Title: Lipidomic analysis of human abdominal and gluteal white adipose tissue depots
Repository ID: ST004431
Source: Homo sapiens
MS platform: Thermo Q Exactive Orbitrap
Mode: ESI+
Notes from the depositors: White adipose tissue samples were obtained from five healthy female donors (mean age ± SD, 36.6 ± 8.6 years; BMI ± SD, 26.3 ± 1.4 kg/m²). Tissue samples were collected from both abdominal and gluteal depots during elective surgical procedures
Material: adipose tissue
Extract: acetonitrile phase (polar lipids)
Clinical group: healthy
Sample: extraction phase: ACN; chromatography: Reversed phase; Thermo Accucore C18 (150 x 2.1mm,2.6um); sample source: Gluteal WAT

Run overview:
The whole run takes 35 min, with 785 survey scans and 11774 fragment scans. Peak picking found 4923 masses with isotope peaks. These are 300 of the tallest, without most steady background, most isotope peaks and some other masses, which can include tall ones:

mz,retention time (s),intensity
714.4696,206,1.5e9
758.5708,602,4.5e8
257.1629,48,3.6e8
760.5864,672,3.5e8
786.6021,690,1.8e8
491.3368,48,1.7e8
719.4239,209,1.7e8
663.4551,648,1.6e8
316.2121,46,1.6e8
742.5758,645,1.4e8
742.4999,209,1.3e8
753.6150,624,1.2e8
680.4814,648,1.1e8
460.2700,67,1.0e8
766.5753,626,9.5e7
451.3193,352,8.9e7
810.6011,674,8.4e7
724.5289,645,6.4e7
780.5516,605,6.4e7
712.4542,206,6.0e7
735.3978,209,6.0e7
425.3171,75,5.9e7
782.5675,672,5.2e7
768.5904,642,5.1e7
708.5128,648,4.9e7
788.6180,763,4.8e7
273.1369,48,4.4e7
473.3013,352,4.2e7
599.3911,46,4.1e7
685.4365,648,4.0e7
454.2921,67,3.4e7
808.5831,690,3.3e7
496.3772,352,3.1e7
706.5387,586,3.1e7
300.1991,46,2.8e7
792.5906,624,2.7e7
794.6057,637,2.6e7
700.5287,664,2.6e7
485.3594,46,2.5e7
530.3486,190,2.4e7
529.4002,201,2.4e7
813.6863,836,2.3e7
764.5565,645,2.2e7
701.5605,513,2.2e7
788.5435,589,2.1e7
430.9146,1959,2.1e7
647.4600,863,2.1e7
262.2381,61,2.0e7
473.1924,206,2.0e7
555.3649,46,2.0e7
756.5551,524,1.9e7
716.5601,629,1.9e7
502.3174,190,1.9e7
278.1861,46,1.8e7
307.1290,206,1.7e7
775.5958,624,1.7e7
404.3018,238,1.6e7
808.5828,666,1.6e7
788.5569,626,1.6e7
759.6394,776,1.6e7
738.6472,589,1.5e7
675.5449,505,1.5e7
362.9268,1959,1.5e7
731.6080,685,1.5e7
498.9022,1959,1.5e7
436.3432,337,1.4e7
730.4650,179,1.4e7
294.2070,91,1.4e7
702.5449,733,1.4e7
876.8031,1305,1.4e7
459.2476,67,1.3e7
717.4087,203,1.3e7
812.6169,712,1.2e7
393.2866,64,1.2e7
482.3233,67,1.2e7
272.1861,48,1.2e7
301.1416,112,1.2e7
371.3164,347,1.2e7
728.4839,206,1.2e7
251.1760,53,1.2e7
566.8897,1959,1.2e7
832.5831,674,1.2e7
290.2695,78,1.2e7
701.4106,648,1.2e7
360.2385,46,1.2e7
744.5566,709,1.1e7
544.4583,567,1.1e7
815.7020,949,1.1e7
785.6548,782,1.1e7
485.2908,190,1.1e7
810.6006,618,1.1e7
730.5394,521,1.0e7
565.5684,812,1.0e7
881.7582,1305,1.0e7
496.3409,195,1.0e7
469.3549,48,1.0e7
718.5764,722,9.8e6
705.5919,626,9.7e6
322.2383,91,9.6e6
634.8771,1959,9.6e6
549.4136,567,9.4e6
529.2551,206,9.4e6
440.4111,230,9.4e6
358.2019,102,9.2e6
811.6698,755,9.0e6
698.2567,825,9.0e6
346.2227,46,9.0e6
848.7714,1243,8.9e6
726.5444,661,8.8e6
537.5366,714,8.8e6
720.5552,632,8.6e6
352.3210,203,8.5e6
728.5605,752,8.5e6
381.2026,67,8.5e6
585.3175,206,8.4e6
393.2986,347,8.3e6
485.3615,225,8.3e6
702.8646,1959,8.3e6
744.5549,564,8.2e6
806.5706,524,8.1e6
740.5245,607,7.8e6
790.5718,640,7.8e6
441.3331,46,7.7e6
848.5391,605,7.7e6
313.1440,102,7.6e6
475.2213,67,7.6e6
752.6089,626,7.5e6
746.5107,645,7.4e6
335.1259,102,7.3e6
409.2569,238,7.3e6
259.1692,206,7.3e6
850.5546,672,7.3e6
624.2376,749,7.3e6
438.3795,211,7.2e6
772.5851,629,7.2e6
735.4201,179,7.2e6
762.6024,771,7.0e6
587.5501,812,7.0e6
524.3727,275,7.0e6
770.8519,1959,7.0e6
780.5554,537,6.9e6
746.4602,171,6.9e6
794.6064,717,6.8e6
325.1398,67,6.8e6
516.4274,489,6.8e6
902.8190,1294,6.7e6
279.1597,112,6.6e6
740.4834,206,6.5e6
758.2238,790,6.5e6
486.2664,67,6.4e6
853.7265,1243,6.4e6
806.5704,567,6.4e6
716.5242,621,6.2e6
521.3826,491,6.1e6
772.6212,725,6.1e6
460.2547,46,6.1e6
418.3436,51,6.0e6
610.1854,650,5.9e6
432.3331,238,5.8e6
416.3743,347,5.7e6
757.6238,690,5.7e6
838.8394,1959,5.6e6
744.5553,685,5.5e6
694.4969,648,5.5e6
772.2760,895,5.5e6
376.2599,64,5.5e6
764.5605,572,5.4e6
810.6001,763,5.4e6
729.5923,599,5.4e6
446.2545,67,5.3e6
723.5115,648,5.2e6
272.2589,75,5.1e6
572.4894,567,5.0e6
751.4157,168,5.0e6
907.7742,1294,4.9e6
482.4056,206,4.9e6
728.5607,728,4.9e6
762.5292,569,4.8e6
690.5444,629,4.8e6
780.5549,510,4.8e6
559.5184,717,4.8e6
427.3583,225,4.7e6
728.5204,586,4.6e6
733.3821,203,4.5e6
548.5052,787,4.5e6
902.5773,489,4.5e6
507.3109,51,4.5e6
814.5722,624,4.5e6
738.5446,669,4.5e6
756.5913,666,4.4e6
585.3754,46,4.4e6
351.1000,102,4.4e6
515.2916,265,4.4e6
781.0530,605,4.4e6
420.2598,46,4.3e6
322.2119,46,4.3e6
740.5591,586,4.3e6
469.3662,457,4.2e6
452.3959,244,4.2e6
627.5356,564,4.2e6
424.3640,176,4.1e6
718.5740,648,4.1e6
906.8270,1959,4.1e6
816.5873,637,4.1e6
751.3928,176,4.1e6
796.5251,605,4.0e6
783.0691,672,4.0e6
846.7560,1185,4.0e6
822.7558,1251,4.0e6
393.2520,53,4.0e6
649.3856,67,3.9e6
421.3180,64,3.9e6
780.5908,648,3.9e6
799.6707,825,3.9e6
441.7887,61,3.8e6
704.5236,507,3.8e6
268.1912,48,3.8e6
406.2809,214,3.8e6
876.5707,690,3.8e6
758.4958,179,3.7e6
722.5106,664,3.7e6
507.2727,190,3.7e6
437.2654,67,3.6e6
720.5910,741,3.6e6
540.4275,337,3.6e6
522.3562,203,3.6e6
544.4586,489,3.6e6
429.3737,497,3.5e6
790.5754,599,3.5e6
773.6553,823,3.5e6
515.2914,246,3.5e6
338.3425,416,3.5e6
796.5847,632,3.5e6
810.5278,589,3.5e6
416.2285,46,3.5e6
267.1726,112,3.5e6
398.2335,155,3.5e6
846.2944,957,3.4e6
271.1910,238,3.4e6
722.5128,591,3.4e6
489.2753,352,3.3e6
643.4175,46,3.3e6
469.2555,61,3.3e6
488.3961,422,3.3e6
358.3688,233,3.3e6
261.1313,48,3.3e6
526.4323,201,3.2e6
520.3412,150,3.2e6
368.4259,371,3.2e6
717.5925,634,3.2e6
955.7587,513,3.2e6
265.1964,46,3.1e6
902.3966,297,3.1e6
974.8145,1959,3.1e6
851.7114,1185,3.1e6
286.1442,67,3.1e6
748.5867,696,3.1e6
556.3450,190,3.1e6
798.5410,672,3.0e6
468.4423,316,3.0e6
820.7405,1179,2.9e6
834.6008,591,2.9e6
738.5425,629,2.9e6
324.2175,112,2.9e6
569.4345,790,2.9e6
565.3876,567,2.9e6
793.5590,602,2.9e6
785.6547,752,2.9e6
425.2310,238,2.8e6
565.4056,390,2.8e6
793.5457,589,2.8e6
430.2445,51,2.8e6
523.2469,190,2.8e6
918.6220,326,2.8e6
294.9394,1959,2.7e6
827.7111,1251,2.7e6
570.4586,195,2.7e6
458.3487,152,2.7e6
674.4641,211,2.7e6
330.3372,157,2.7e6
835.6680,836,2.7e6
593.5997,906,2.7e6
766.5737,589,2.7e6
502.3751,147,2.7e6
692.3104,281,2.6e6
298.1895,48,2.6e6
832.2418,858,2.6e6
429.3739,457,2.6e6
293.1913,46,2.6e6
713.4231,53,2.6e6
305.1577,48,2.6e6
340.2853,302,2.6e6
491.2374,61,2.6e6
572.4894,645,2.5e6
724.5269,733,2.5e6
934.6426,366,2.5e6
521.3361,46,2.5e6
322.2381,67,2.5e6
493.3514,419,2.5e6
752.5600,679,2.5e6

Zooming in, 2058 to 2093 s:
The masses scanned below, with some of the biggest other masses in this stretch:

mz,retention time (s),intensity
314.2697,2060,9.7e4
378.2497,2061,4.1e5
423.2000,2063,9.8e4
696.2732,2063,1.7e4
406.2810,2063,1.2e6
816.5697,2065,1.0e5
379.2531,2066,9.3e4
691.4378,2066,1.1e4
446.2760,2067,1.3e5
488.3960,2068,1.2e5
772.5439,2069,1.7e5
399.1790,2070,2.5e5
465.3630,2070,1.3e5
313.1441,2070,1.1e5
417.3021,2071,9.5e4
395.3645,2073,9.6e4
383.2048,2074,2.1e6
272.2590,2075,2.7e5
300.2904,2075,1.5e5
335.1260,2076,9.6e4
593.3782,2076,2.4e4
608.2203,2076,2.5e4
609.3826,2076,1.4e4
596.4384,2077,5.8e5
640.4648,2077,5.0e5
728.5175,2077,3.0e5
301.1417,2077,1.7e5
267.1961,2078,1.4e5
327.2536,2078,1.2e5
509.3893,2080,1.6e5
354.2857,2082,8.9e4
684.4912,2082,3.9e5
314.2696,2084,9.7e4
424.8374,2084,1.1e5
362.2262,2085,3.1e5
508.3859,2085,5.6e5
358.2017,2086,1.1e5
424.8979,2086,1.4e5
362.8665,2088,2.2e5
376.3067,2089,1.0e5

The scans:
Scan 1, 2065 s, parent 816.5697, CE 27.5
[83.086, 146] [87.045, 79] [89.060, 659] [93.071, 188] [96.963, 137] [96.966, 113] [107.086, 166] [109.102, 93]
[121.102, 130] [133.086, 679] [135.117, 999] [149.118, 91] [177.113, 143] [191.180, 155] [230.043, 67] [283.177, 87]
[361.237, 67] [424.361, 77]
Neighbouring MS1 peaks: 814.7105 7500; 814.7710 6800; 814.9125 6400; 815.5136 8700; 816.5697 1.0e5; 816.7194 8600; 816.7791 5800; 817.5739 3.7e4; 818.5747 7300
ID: Tentative composition C40H82NO15+. The call may need more than this one scan.
Fragment ions:
  83.086 C6H11+
  87.045 C4H7O2+
  89.060 C4H9O2+
  93.071 C7H9+
  107.086 C8H11+
  109.102 C8H13+
  121.102 C9H13+
  133.086 C6H13O3+
  135.117 C10H15+
  149.118 C7H17O3+
  177.113 C8H17O4+
  191.180 C14H23+
  283.177 C12H27O7+
  361.237 C22H33O4+
Structure candidates for C40H78O15 [M+NH4]+, most likely first:
  CCCCCCCC(=O)OCCOCCOCCOCCOCCOCCOCCOCCOCCOCCOCCOCCOC(=O)CCCCCCC 31%
  CCCCCCCCCC(=O)OCCOCCOCCOCCOCCOCCOCCOCCOCCOCCOCCOCCOC(=O)CCCCC 8%
  CCCCC(CC)C(=O)OCCOCCOCCOCCOCCOCCOCCOCCOCCOCCOCCOCCOC(=O)C(CC)CCCC 8%
  CCCCCCCC(=O)OCCOCCOCCOCCOCCOCCOCCOCCOCCOCCOCCOCCOC(=O)C(CC)CCCC 6%
  something else 47%

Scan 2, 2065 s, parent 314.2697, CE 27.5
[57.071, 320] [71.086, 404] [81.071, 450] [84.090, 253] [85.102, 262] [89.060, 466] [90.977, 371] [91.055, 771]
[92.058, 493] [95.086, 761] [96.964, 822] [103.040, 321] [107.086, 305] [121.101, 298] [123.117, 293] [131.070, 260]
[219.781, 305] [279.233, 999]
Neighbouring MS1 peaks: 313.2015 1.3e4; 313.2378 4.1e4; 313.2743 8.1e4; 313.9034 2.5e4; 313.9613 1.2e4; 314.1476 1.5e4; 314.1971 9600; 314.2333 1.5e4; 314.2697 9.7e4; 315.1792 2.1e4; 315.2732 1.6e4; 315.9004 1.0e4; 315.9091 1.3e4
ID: A weak lead: FA 18:2;O, C18H32O3, [M+NH4]+. The spectrum may be mixed.
Fragment ions:
  57.071 C4H9+
  71.086 C5H11+
  81.071 C6H9+
  85.102 C6H13+
  91.055 C7H7+
  95.086 C7H11+
  103.040 C4H7O3+
  107.086 C8H11+
  121.101 C9H13+
  123.117 C9H15+ (C9H21NO3 lost)
  131.070 C6H11O3+ (C12H25N lost)
  279.233 C18H31O2+ (H2O + NH3 lost)

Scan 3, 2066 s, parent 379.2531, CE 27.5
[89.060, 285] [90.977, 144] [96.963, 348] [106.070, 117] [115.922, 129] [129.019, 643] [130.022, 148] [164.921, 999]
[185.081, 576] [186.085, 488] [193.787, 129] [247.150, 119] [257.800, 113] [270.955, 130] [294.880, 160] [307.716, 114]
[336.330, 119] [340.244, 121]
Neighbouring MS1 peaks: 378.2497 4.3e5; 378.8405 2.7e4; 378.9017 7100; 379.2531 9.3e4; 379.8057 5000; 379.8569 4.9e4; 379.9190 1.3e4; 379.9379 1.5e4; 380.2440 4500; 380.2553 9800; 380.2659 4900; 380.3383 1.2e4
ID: Ion formula C18H36NO7+; adduct and structure open. What was isolated is the M+1 isotope of that ion.

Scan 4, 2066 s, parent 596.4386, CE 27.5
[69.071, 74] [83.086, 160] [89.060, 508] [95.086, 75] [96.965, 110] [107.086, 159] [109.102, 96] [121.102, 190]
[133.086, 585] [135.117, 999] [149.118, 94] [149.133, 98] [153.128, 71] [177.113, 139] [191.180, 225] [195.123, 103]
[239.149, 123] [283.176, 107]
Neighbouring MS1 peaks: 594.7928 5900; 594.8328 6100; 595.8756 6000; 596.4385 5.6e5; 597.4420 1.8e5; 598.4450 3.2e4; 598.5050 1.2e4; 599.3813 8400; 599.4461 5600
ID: Tentative composition C30H62NO10+.
Fragment ions:
  69.071 C5H9+
  83.086 C6H11+
  89.060 C4H9O2+
  95.086 C7H11+
  107.086 C8H11+
  109.102 C8H13+
  121.102 C9H13+
  133.086 C6H13O3+
  135.117 C10H15+
  149.118 C7H17O3+
  149.133 C11H17+
  153.128 C10H17O+
  177.113 C8H17O4+
  191.180 C14H23+
  195.123 C8H19O5+
  239.149 C10H23O6+
  283.176 C12H27O7+

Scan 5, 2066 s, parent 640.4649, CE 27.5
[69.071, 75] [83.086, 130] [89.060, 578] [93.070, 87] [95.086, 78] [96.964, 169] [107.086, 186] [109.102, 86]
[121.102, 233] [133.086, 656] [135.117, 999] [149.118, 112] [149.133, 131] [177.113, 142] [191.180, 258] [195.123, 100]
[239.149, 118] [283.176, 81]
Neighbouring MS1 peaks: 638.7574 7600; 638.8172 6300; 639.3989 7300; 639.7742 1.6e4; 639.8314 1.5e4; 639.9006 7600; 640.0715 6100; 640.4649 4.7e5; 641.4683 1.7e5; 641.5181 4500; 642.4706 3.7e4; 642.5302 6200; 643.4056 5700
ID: Tentative composition C32H66NO11+. The call may need more than this one scan.
Fragment ions:
  69.071 C5H9+
  83.086 C6H11+
  89.060 C4H9O2+
  93.070 C7H9+
  95.086 C7H11+
  107.086 C8H11+
  109.102 C8H13+
  121.102 C9H13+
  133.086 C6H13O3+
  135.117 C10H15+
  149.118 C7H17O3+
  149.133 C11H17+
  177.113 C8H17O4+
  191.180 C14H23+
  195.123 C8H19O5+
  239.149 C10H23O6+
  283.176 C12H27O7+

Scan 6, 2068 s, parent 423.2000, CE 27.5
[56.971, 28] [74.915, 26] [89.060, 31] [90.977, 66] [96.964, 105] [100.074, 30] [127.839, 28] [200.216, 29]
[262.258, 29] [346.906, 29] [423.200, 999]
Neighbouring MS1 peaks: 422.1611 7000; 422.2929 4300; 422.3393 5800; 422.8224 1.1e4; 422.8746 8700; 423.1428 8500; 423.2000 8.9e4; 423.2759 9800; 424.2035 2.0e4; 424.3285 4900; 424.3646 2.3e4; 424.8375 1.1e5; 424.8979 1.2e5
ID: Ion formula C20H32NaO8+; adduct and structure open. Another ion of the same compound would help confirm this.

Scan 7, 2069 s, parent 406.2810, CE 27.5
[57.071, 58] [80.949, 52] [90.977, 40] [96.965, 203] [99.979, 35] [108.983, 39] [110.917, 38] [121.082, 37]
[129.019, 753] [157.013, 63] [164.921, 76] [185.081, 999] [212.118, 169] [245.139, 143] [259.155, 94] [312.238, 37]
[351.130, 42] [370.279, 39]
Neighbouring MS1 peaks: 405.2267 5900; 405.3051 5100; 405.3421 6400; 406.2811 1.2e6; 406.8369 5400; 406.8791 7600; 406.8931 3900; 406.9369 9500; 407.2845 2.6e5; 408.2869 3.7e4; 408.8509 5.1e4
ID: [M+NH4]+ of C20H36O7; a weak lead is CCCCCCOC(=O)C(O)(CC(=O)OCCCC)CC(=O)OCCCC or something close to it.
Fragment ions:
  57.071 C4H9+
  129.019 C5H5O4+
  157.013 C6H5O5+
  185.081 C9H13O4+
  245.139 C12H21O5+ (C8H19NO2 lost)
  259.155 C13H23O5+ (C7H17NO2 lost)
Structure candidates for C20H36O7 [M+NH4]+, most likely first:
  CCCCCCOC(=O)C(O)(CC(=O)OCCCC)CC(=O)OCCCC 24%
  CCCCCCOC(=O)CC(O)(CC(=O)OCCCC)C(=O)OCCCC (in silico) 7%
  something else 69%

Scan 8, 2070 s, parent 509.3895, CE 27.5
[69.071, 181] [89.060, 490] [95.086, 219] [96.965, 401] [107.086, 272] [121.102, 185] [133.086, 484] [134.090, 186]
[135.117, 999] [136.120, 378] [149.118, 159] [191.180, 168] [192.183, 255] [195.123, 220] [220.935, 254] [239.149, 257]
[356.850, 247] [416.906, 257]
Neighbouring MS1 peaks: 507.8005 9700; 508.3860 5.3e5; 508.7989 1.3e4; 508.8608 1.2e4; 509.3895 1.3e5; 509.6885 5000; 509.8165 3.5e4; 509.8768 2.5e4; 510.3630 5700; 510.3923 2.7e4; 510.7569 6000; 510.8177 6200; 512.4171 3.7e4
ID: Likely formula C26H50O8 ([M+NH4]+, ion C26H54NO8+). What was isolated is the M+1 isotope of that ion.

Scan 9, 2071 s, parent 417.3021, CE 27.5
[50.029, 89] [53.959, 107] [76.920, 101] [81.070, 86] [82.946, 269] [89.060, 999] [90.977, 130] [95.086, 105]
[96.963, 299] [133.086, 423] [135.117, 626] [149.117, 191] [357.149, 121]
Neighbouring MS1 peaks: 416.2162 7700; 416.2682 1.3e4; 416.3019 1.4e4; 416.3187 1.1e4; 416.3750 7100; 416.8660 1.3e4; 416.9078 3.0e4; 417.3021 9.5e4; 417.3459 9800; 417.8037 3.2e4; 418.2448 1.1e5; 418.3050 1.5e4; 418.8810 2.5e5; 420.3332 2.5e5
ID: Small ions: 149.117 C7H17O3+, 135.117 C10H15+, 133.086 C6H13O3+, 95.086 C7H11+, 89.060 C4H9O2+, 81.070 C6H9+.

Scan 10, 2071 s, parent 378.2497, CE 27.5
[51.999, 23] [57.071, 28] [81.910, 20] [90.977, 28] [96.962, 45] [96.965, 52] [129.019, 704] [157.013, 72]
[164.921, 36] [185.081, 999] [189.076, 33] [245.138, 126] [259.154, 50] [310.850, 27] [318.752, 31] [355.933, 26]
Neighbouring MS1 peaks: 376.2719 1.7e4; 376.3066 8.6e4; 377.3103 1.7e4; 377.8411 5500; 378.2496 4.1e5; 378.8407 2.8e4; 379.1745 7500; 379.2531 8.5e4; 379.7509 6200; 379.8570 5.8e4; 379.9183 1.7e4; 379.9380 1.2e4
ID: [M+NH4]+ of C18H32O7, probably Tributyl citrate, CCCCOC(=O)CC(O)(CC(=O)OCCCC)C(=O)OCCCC. Likely class: Carboxylic acids and derivatives.
Fragment ions:
  129.019 C5H5O4+
  157.013 C6H5O5+
  185.081 C9H13O4+
  245.138 C12H21O5+ (*C(O)(CC(=O)OCCCC)C(=O)OCCCC)
  259.154 C13H23O5+ (C5H13NO2 lost)
Structure candidates for C18H32O7 [M+NH4]+, most likely first:
  Tributyl citrate, CCCCOC(=O)CC(O)(CC(=O)OCCCC)C(=O)OCCCC 73%
  tris(2-methylpropyl) 2-hydroxypropane-1,2,3-tricarboxylate, CC(C)COC(=O)CC(O)(CC(=O)OCC(C)C)C(=O)OCC(C)C 5%
  dibutyl 2-(1-butylperoxyethenyl)-2-hydroxybutanedioate, C=C(OOCCCC)C(O)(CC(=O)OCCCC)C(=O)OCCCC 3%
  something else 19%

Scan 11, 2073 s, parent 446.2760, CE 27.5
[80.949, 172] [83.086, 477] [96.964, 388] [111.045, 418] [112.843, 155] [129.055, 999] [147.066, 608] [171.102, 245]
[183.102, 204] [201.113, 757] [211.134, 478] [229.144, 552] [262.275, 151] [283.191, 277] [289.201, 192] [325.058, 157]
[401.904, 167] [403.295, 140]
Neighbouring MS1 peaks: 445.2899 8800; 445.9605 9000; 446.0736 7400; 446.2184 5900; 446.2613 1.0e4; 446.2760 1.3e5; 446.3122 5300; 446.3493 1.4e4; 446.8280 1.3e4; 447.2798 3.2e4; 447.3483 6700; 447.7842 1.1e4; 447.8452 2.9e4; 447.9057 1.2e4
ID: Tentative composition C22H40NO8+.
Fragment ions:
  83.086 C6H11+
  111.045 C6H7O2+
  129.055 C6H9O3+
  147.066 C6H11O4+
  171.102 C9H15O3+
  183.102 C10H15O3+
  201.113 C10H17O4+
  211.134 C12H19O3+
  229.144 C12H21O4+
  283.191 C16H27O4+ (C6H13NO4 lost)
  289.201 C15H29O5+ (C7H11NO3 lost)

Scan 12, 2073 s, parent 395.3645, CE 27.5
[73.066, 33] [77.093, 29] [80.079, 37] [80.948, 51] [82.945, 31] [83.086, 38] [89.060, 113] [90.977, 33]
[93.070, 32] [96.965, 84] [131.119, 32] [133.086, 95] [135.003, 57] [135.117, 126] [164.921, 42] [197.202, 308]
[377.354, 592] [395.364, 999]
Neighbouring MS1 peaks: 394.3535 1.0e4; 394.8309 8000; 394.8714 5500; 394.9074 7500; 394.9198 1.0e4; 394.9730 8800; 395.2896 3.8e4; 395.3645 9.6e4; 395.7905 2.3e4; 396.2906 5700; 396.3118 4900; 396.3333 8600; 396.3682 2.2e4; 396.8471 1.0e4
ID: Tentative composition C24H47N2O2+.
Fragment ions:
  73.066 C4H9O+
  83.086 C6H11+
  93.070 C7H9+
  131.119 C6H15N2O+
  135.117 C10H15+
  197.202 C12H25N2+ (C12H22O2 lost)
  377.354 C24H45N2O+ (H2O lost)
  395.364 C24H47N2O2+ (precursor)

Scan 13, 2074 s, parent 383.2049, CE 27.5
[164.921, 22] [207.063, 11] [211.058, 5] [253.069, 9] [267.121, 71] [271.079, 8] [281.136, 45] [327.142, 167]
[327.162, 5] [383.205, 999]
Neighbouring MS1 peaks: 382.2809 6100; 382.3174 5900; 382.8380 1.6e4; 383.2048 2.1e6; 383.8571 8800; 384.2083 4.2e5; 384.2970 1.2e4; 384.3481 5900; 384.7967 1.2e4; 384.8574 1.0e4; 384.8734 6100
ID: [M+Na]+ of C18H32O7, probably Tributyl citrate, CCCCOC(=O)CC(O)(CC(=O)OCCCC)C(=O)OCCCC. Likely class: Carboxylic acids and derivatives.
Fragment ions:
  207.063 C9H12NaO4+ (C9H20O3 lost)
  253.069 C10H14NaO6+ (C8H18O lost)
  267.121 C12H20NaO5+ (C6H12O2 lost)
  271.079 C10H16NaO7+ (C8H16 lost)
  281.136 C13H22NaO5+ (C5H10O2 lost)
  327.142 C14H24NaO7+ (C4H8 lost)
  383.205 C18H32NaO7+ (precursor)
Structure candidates for C18H32O7 [M+Na]+, most likely first:
  Tributyl citrate, CCCCOC(=O)CC(O)(CC(=O)OCCCC)C(=O)OCCCC 87%
  tris(2-methylpropyl) 2-hydroxypropane-1,2,3-tricarboxylate, CC(C)COC(=O)CC(O)(CC(=O)OCC(C)C)C(=O)OCC(C)C 6%
  something else 7%

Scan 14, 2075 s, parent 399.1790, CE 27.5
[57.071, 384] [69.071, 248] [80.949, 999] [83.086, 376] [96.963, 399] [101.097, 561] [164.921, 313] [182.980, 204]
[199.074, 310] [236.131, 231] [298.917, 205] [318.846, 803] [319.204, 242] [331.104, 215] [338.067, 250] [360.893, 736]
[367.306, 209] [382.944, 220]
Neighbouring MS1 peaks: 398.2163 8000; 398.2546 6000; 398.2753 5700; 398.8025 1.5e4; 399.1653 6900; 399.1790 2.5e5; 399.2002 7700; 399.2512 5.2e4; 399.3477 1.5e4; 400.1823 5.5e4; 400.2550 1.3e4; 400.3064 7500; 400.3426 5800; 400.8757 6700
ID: Ion formula C18H32KO7+; adduct and structure open. Another ion of the same compound would help confirm this. Some main peaks are unassigned, so the spectrum may be mixed.

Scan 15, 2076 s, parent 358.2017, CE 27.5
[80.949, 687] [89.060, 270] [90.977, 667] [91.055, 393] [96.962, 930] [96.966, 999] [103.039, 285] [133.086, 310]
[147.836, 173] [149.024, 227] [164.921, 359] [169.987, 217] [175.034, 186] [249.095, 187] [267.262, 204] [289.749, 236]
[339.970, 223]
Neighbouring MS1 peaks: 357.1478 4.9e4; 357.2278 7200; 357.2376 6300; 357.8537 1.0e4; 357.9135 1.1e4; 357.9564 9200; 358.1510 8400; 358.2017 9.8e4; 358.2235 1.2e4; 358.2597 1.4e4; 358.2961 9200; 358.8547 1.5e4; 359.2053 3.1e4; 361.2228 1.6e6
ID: Tentative composition C21H28NO4+. A better scan would help confirm this. Some main peaks are unassigned, so the spectrum may be mixed.

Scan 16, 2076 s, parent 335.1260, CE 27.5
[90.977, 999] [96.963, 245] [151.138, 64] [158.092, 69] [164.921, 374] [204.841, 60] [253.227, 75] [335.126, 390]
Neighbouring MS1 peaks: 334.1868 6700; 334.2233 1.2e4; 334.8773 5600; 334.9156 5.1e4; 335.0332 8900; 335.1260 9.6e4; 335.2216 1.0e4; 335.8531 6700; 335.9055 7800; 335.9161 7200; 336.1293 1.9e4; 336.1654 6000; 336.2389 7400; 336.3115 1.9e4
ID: Ion formula C19H20NaO4+; adduct and structure open. Another ion of the same compound would help confirm this. Some main peaks are unassigned, so the spectrum may be mixed.

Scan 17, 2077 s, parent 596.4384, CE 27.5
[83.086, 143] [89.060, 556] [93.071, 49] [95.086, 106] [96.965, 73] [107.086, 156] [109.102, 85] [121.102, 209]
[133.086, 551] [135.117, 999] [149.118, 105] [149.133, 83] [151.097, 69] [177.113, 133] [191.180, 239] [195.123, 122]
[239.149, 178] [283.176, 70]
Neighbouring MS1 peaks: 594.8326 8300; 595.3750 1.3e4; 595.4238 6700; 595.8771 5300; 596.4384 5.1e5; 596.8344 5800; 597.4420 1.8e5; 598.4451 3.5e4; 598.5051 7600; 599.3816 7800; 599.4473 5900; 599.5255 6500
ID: Tentative composition C30H62NO10+.
Fragment ions:
  83.086 C6H11+
  89.060 C4H9O2+
  93.071 C7H9+
  95.086 C7H11+
  107.086 C8H11+
  109.102 C8H13+
  121.102 C9H13+
  133.086 C6H13O3+
  135.117 C10H15+
  149.118 C7H17O3+
  149.133 C11H17+
  151.097 C6H15O4+
  177.113 C8H17O4+
  191.180 C14H23+
  195.123 C8H19O5+
  239.149 C10H23O6+
  283.176 C12H27O7+

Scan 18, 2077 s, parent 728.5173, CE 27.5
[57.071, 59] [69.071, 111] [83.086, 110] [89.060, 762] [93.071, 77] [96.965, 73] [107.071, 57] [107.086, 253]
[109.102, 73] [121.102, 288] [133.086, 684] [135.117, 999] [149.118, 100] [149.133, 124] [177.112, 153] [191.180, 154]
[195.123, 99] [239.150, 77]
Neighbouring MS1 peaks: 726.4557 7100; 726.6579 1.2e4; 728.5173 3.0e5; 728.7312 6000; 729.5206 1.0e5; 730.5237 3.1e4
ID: Tentative composition C36H74NO13+. The call may need more than this one scan.
Fragment ions:
  57.071 C4H9+
  69.071 C5H9+
  83.086 C6H11+
  89.060 C4H9O2+
  93.071 C7H9+
  107.071 C4H11O3+
  107.086 C8H11+
  109.102 C8H13+
  121.102 C9H13+
  133.086 C6H13O3+
  135.117 C10H15+
  149.118 C7H17O3+
  149.133 C11H17+
  177.112 C8H17O4+
  191.180 C14H23+
  195.123 C8H19O5+
  239.150 C10H23O6+
Structure candidates for C36H70O13 [M+NH4]+, most likely first:
  CCCCCCCCCC(=O)OCCOCCOCCOCCOCCOCCOCCOCCOCCOCCOC(=O)CCCCC 12%
  CCCCC(CC)C(=O)OCCOCCOCCOCCOCCOCCOCCOCCOCCOCCOC(=O)C(CC)CCCC 8%
  CCCCCCCC(=O)OCCOCCOCCOCCOCCOCCOCCOCCOCCOCCOC(=O)C(CC)CCCC 4%
  something else 76%

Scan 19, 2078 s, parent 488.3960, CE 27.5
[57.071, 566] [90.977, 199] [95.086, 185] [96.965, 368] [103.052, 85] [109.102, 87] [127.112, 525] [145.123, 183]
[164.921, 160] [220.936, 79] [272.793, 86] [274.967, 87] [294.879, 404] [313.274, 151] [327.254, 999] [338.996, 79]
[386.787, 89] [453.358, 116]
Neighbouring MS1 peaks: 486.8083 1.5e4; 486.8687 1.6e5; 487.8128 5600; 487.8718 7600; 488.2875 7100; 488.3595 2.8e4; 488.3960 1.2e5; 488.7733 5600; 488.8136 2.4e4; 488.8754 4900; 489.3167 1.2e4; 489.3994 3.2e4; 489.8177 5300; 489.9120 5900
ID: Tentative composition C27H54NO6+.
Fragment ions:
  57.071 C4H9+
  95.086 C7H11+
  109.102 C8H13+
  127.112 C8H15O+
  145.123 C8H17O2+
  313.274 C19H37O3+ (C8H17NO3 lost)
  327.254 C19H35O4+ (C8H19NO2 lost)
  453.358 C27H49O5+ (H2O + NH3 lost)

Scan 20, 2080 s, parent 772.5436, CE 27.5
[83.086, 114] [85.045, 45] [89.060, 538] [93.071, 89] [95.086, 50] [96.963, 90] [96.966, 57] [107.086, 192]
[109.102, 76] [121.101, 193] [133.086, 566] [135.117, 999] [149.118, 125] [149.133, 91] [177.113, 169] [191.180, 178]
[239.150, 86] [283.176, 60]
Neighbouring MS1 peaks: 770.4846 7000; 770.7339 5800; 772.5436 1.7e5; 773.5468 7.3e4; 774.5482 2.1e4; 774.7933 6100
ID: Tentative composition C38H78NO14+. The call may need more than this one scan.
Fragment ions:
  83.086 C6H11+
  89.060 C4H9O2+
  93.071 C7H9+
  95.086 C7H11+
  107.086 C8H11+
  109.102 C8H13+
  121.101 C9H13+
  133.086 C6H13O3+
  135.117 C10H15+
  149.118 C7H17O3+
  149.133 C11H17+
  177.113 C8H17O4+
  191.180 C14H23+
  239.150 C10H23O6+
  283.176 C12H27O7+

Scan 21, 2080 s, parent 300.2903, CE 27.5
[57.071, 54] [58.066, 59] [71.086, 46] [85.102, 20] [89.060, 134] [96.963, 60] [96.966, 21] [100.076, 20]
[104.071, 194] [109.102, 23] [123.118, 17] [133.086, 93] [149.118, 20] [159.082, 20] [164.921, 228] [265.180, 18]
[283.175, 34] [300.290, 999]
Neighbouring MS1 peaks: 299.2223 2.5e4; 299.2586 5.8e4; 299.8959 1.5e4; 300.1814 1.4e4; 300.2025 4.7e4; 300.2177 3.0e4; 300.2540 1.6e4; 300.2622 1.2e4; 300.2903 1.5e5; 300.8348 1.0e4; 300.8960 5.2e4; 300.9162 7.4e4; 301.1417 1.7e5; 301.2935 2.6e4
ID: Ion formula C18H38NO2+; adduct and structure open. The spectrum may be mixed.
Fragment ions:
  57.071 C4H9+
  58.066 C3H8N+
  71.086 C5H11+
  85.102 C6H13+
  100.076 C5H10NO+
  104.071 C4H10NO2+ (C14H28 lost)
  109.102 C8H13+
  123.118 C9H15+
  300.290 C18H38NO2+ (precursor)

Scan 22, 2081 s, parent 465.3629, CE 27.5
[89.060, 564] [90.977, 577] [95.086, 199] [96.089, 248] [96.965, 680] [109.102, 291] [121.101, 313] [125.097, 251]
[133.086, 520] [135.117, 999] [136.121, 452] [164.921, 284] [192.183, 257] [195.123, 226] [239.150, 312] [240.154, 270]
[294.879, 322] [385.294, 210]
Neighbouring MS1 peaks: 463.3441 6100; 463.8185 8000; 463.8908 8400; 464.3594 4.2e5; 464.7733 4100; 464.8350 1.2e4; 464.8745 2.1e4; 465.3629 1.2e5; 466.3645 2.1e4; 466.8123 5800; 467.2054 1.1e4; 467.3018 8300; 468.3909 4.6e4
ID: Small ions: 135.117 C10H15+, 133.086 C6H13O3+, 125.097 C8H13O+, 121.101 C9H13+, 109.102 C8H13+, 95.086 C7H11+, 89.060 C4H9O2+.

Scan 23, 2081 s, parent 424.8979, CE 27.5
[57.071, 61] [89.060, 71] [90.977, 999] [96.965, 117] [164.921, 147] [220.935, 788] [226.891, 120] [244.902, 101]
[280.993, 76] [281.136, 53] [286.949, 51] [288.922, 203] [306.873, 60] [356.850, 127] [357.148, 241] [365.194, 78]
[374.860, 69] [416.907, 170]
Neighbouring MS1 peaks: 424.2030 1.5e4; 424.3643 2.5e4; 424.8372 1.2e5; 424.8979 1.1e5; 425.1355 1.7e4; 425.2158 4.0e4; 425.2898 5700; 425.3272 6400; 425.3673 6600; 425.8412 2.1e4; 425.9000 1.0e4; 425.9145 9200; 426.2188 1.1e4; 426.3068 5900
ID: Likely inorganic or metal-containing ion. The spectrum may be mixed.

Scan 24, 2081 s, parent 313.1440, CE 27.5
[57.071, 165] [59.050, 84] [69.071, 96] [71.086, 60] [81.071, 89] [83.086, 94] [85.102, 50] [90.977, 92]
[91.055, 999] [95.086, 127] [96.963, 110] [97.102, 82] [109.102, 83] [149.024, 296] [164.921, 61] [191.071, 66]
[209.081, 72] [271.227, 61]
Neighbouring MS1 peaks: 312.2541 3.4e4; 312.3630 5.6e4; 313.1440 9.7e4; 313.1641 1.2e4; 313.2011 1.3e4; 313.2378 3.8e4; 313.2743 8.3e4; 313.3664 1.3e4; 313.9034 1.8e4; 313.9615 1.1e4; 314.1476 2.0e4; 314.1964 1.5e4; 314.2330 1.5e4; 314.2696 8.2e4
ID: [M+H]+ of C19H20O4; probably Benzyl butyl phthalate, CCCCOC(=O)c1ccccc1C(=O)OCc1ccccc1 or a near isomer. The spectrum may be mixed.
Fragment ions:
  57.071 C4H9+
  59.050 C3H7O+
  69.071 C5H9+
  71.086 C5H11+
  81.071 C6H9+
  83.086 C6H11+
  85.102 C6H13+
  91.055 C7H7+
  95.086 C7H11+
  97.102 C7H13+
  109.102 C8H13+
  149.024 C8H5O3+ (C11H16O lost)
  191.071 C11H11O3+ (C8H10O lost)
  209.081 C11H13O4+ (C8H8 lost)

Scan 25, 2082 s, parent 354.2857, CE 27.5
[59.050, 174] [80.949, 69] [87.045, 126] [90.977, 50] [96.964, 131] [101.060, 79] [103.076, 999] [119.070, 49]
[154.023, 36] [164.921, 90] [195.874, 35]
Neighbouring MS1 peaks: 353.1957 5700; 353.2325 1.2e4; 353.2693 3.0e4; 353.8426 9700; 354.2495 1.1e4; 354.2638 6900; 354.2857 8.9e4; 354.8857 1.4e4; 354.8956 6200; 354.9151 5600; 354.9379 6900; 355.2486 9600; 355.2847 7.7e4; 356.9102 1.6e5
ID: Likely formula C17H36O6 ([M+NH4]+, ion C17H40NO6+). Likely class: Organooxygen compounds. A better scan would help confirm this.
Fragment ions:
  59.050 C3H7O+
  87.045 C4H7O2+
  101.060 C5H9O2+
  103.076 C5H11O2+
  119.070 C5H11O3+
Structure candidates for C17H36O6 [M+NH4]+, most likely first:
  CCCCOCCOCCOCOCCOCCOCCCC 38%
  something else 62%

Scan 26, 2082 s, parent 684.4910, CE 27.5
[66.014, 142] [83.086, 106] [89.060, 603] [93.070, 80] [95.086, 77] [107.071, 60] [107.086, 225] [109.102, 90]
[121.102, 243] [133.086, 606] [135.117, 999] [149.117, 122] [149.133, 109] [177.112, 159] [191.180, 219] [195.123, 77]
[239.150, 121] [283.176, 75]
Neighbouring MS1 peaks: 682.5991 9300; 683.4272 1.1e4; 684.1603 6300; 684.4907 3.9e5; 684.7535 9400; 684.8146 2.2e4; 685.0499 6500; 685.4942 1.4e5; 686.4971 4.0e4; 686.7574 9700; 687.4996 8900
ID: Tentative composition C34H70NO12+.
Fragment ions:
  83.086 C6H11+
  89.060 C4H9O2+
  93.070 C7H9+
  95.086 C7H11+
  107.071 C4H11O3+
  107.086 C8H11+
  109.102 C8H13+
  121.102 C9H13+
  133.086 C6H13O3+
  135.117 C10H15+
  149.117 C7H17O3+
  149.133 C11H17+
  177.112 C8H17O4+
  191.180 C14H23+
  195.123 C8H19O5+
  239.150 C10H23O6+
  283.176 C12H27O7+
Structure candidates for C34H66O12 [M+NH4]+, most likely first:
  CC(C)CC(C)(C#CC(C)(CC(C)C)OCCOCCOCCOCCOCCO)OCCOCCOCCOCCOCCO 21%
  something else 79%

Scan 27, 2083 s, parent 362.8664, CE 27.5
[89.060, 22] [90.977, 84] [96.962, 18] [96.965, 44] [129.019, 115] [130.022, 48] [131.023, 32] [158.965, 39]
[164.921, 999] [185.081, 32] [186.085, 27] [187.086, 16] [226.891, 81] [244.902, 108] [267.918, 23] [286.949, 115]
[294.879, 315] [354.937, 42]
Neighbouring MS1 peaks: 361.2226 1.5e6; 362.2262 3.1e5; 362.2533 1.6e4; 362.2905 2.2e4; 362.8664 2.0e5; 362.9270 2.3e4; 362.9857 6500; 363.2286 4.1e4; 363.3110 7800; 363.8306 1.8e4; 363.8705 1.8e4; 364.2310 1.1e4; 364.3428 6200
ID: Likely inorganic or metal-containing ion.

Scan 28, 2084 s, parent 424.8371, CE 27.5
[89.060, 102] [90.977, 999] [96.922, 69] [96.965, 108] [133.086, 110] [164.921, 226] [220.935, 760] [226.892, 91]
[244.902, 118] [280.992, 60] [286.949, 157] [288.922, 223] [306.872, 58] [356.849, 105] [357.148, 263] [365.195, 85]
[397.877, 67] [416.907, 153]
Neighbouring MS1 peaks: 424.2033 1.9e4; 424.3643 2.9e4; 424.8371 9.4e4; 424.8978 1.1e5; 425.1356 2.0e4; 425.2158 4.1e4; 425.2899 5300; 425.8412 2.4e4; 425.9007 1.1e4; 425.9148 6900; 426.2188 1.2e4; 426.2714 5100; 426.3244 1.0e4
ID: Likely inorganic or metal-containing ion. The spectrum may be mixed.

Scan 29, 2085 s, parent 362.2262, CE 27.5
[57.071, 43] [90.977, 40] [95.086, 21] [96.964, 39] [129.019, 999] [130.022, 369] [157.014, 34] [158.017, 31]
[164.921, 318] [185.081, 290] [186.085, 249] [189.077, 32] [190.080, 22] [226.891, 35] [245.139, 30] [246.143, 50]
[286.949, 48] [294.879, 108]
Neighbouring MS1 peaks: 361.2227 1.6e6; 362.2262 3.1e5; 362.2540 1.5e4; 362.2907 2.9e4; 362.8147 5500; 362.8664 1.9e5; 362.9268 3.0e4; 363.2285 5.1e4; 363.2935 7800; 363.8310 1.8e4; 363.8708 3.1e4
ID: [M+H]+ of C18H32O7, probably Tributyl citrate, CCCCOC(=O)CC(O)(CC(=O)OCCCC)C(=O)OCCCC. What was isolated is the M+1 isotope of that ion.

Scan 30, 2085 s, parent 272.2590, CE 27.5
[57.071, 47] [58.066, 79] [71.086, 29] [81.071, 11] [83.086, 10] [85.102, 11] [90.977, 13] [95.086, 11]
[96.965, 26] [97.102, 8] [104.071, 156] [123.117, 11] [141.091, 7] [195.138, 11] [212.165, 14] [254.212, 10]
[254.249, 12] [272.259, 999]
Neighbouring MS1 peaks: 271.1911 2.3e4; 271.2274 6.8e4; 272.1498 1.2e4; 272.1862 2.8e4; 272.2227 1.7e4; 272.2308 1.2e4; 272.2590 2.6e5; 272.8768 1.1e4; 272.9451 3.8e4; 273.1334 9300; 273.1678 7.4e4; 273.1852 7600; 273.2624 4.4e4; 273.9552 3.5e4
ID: [M+H]+ of C16H33NO2; a weak lead is 2-(Dodecyldimethylammonio)acetate, CCCCCCCCCCCC[N+](C)(C)CC(=O)[O-] or something close to it.
Fragment ions:
  57.071 C4H9+
  58.066 C3H8N+
  71.086 C5H11+
  81.071 C6H9+
  83.086 C6H11+ (C10H23NO2 lost)
  85.102 C6H13+ (C10H21NO2 lost)
  95.086 C7H11+
  97.102 C7H13+ (C9H21NO2 lost)
  104.071 C4H10NO2+ (C12H24 lost)
  123.117 C9H15+
  141.091 C8H13O2+
  254.249 C16H32NO+ (H2O lost)
  272.259 C16H34NO2+ (precursor)

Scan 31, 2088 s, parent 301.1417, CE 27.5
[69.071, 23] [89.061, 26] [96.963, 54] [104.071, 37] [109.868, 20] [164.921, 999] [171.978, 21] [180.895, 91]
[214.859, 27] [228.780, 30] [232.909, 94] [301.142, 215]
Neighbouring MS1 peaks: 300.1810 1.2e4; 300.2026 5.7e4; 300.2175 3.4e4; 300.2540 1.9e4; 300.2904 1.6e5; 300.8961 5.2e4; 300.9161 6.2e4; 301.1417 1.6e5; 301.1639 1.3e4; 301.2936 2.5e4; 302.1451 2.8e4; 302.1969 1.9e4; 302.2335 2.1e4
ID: Ion formula C16H22NaO4+; adduct and structure open. Another ion of the same compound would help confirm this. Some main peaks are unassigned, so the spectrum may be mixed. The spectrum may be mixed.

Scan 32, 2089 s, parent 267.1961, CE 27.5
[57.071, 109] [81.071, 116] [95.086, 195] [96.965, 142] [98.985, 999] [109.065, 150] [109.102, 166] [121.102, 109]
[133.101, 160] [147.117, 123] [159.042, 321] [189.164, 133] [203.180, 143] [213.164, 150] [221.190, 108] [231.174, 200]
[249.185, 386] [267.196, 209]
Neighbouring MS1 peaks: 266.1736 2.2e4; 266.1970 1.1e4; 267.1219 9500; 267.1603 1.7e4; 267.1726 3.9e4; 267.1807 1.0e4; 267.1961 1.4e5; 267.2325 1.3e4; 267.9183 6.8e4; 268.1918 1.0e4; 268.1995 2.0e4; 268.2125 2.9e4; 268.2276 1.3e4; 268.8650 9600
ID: Ion formula C16H27O3+; adduct and structure open.
Fragment ions:
  57.071 C4H9+
  81.071 C6H9+ (C10H18O3 lost)
  95.086 C7H11+ (C9H16O3 lost)
  109.065 C7H9O+ (C9H18O2 lost)
  109.102 C8H13+ (C8H14O3 lost)
  121.102 C9H13+ (C7H14O3 lost)
  133.101 C10H13+ (C6H14O3 lost)
  147.117 C11H15+ (C5H12O3 lost)
  189.164 C14H21+ (C2H6O3 lost)
  203.180 C15H23+ (CH2O2 + H2O lost)
  213.164 C16H21+ (3 H2O lost)
  221.190 C15H25O+ (CH2O2 lost)
  231.174 C16H23O+ (2 H2O lost)
  249.185 C16H25O2+ (H2O lost)
  267.196 C16H27O3+ (precursor)

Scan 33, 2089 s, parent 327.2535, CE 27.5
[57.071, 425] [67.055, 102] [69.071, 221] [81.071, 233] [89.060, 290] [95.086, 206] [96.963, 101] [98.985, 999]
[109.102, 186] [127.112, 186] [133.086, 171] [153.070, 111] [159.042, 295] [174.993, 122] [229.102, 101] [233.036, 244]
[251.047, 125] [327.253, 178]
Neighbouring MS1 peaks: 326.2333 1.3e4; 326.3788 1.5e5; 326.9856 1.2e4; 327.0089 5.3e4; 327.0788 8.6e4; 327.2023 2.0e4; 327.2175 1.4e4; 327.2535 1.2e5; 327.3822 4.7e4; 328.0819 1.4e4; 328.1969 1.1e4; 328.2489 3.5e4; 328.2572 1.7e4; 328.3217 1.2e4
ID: Tentative composition C19H35O4+. Possibly formed in the source. The spectrum may be mixed.
Fragment ions:
  57.071 C4H9+
  67.055 C5H7+
  69.071 C5H9+
  81.071 C6H9+
  95.086 C7H11+
  109.102 C8H13+
  127.112 C8H15O+
  327.253 C19H35O4+ (precursor)

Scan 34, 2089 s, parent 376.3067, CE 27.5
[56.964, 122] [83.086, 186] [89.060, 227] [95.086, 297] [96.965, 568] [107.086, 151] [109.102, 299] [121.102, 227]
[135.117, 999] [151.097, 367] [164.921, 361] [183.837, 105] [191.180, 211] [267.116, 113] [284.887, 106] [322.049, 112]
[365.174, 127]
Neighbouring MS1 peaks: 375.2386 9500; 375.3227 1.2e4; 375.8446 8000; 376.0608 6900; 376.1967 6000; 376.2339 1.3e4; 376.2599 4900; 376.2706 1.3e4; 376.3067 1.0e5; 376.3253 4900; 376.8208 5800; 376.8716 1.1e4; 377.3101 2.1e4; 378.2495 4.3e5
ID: Tentative composition C20H42NO5+.
Fragment ions:
  83.086 C6H11+
  95.086 C7H11+
  107.086 C8H11+
  109.102 C8H13+
  121.102 C9H13+
  135.117 C10H15+
  151.097 C6H15O4+
  191.180 C14H23+

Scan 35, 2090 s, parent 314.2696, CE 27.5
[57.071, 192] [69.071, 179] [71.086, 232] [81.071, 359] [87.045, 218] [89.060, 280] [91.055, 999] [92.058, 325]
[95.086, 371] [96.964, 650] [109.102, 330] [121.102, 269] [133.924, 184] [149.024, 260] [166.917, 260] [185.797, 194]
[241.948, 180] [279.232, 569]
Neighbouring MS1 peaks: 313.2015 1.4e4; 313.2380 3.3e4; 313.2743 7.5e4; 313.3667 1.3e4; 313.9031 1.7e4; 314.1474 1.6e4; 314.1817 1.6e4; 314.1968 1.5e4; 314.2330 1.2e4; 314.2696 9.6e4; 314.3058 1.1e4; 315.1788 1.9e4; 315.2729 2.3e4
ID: A weak lead: FA 18:2;O, C18H32O3, [M+NH4]+. The spectrum may be mixed.
Fragment ions:
  57.071 C4H9+
  69.071 C5H9+
  71.086 C5H11+
  81.071 C6H9+
  87.045 C4H7O2+
  91.055 C7H7+
  95.086 C7H11+
  109.102 C8H13+
  121.102 C9H13+
  279.232 C18H31O2+ (H2O + NH3 lost)

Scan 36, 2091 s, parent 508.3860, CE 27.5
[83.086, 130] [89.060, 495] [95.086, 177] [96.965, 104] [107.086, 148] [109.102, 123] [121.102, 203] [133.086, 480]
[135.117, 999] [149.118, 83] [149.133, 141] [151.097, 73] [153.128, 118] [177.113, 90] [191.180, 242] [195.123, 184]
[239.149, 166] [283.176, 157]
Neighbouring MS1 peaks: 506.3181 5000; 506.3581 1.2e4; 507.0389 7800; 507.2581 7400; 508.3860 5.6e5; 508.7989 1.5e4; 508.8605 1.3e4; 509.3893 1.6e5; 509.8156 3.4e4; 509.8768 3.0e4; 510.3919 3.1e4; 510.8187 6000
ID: Likely formula C26H50O8 ([M+NH4]+, ion C26H54NO8+).
Fragment ions:
  83.086 C6H11+
  89.060 C4H9O2+
  95.086 C7H11+
  107.086 C8H11+
  109.102 C8H13+
  121.102 C9H13+
  133.086 C6H13O3+
  135.117 C10H15+
  149.118 C7H17O3+
  149.133 C11H17+
  151.097 C6H15O4+
  153.128 C10H17O+
  177.113 C8H17O4+
  191.180 C14H23+
  195.123 C8H19O5+
  239.149 C10H23O6+
  283.176 C12H27O7+

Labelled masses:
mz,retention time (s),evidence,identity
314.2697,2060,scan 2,"tentatively FA 18:2;O, C18H32O3 [M+NH4]+ (the spectrum may be mixed)"
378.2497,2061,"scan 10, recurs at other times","likely Tributyl citrate, C18H32O7 [M+NH4]+, usually a lab contaminant (perhaps background, or a peak's tail)"
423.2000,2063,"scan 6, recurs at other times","probably C20H32NaO8+ (perhaps background, or a peak's tail)"
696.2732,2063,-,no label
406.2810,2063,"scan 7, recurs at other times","tentatively CCCCCCOC(=O)C(O)(CC(=O)OCCCC)CC(=O)OCCCC or an isomer, C20H36O7 [M+NH4]+, usually a lab contaminant (perhaps background, or a peak's tail)"
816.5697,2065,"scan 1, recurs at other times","tentatively C40H82NO15+ (perhaps background, or a peak's tail)"
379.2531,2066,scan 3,perhaps an isotope peak of C18H36NO7+
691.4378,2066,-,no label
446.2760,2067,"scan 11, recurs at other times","tentatively C22H40NO8+ (perhaps background, or a peak's tail)"
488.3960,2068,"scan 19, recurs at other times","tentatively C27H54NO6+ (perhaps background, or a peak's tail)"
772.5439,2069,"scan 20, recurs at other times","tentatively C38H78NO14+ (perhaps background, or a peak's tail)"
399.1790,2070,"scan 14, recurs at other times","probably C18H32KO7+ (the spectrum may be mixed) (perhaps background, or a peak's tail)"
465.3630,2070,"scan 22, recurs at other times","no label (perhaps background, or a peak's tail)"
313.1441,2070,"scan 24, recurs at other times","likely Benzyl butyl phthalate or an isomer, C19H20O4 [M+H]+ (the spectrum may be mixed), usually a lab contaminant (perhaps background, or a peak's tail)"
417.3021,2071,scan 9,no label
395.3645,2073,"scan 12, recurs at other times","tentatively C24H47N2O2+ (perhaps background, or a peak's tail)"
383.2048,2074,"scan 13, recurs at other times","likely Tributyl citrate, C18H32O7 [M+Na]+, usually a lab contaminant (perhaps background, or a peak's tail)"
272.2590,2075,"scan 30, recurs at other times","tentatively 2-(Dodecyldimethylammonio)acetate or an isomer, C16H33NO2 [M+H]+, usually a lab contaminant (perhaps background, or a peak's tail)"
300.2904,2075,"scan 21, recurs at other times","C18H38NO2+ (the spectrum may be mixed) (perhaps background, or a peak's tail)"
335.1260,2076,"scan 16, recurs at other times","probably C19H20NaO4+ (the spectrum may be mixed) (perhaps background, or a peak's tail)"
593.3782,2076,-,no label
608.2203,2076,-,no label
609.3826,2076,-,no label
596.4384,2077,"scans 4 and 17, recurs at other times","tentatively C30H62NO10+ (perhaps background, or a peak's tail)"
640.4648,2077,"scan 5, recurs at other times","tentatively C32H66NO11+ (perhaps background, or a peak's tail)"
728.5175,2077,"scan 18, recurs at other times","tentatively C36H74NO13+ (perhaps background, or a peak's tail)"
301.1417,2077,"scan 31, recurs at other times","probably C16H22NaO4+ (the spectrum may be mixed) (perhaps background, or a peak's tail)"
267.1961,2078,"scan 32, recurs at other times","C16H27O3+ (perhaps background, or a peak's tail)"
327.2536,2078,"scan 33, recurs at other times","tentatively C19H35O4+ (the spectrum may be mixed) (perhaps background, or a peak's tail)"
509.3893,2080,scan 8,perhaps an isotope peak of C26H54NO8+
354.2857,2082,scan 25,probably C17H36O6 [M+NH4]+
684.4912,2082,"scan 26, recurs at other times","tentatively C34H70NO12+ (perhaps background, or a peak's tail)"
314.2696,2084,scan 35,"tentatively FA 18:2;O, C18H32O3 [M+NH4]+ (the spectrum may be mixed)"
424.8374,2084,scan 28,probably an inorganic or metal-containing ion
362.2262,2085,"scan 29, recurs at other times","perhaps an isotope peak of C18H33O7+ (perhaps background, or a peak's tail)"
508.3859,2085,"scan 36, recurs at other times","probably C26H50O8 [M+NH4]+ (perhaps background, or a peak's tail)"
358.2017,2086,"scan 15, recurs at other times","tentatively C21H28NO4+ (the spectrum may be mixed) (perhaps background, or a peak's tail)"
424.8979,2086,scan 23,probably an inorganic or metal-containing ion
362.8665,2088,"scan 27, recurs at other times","probably an inorganic or metal-containing ion (perhaps background, or a peak's tail)"
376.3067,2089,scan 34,tentatively C20H42NO5+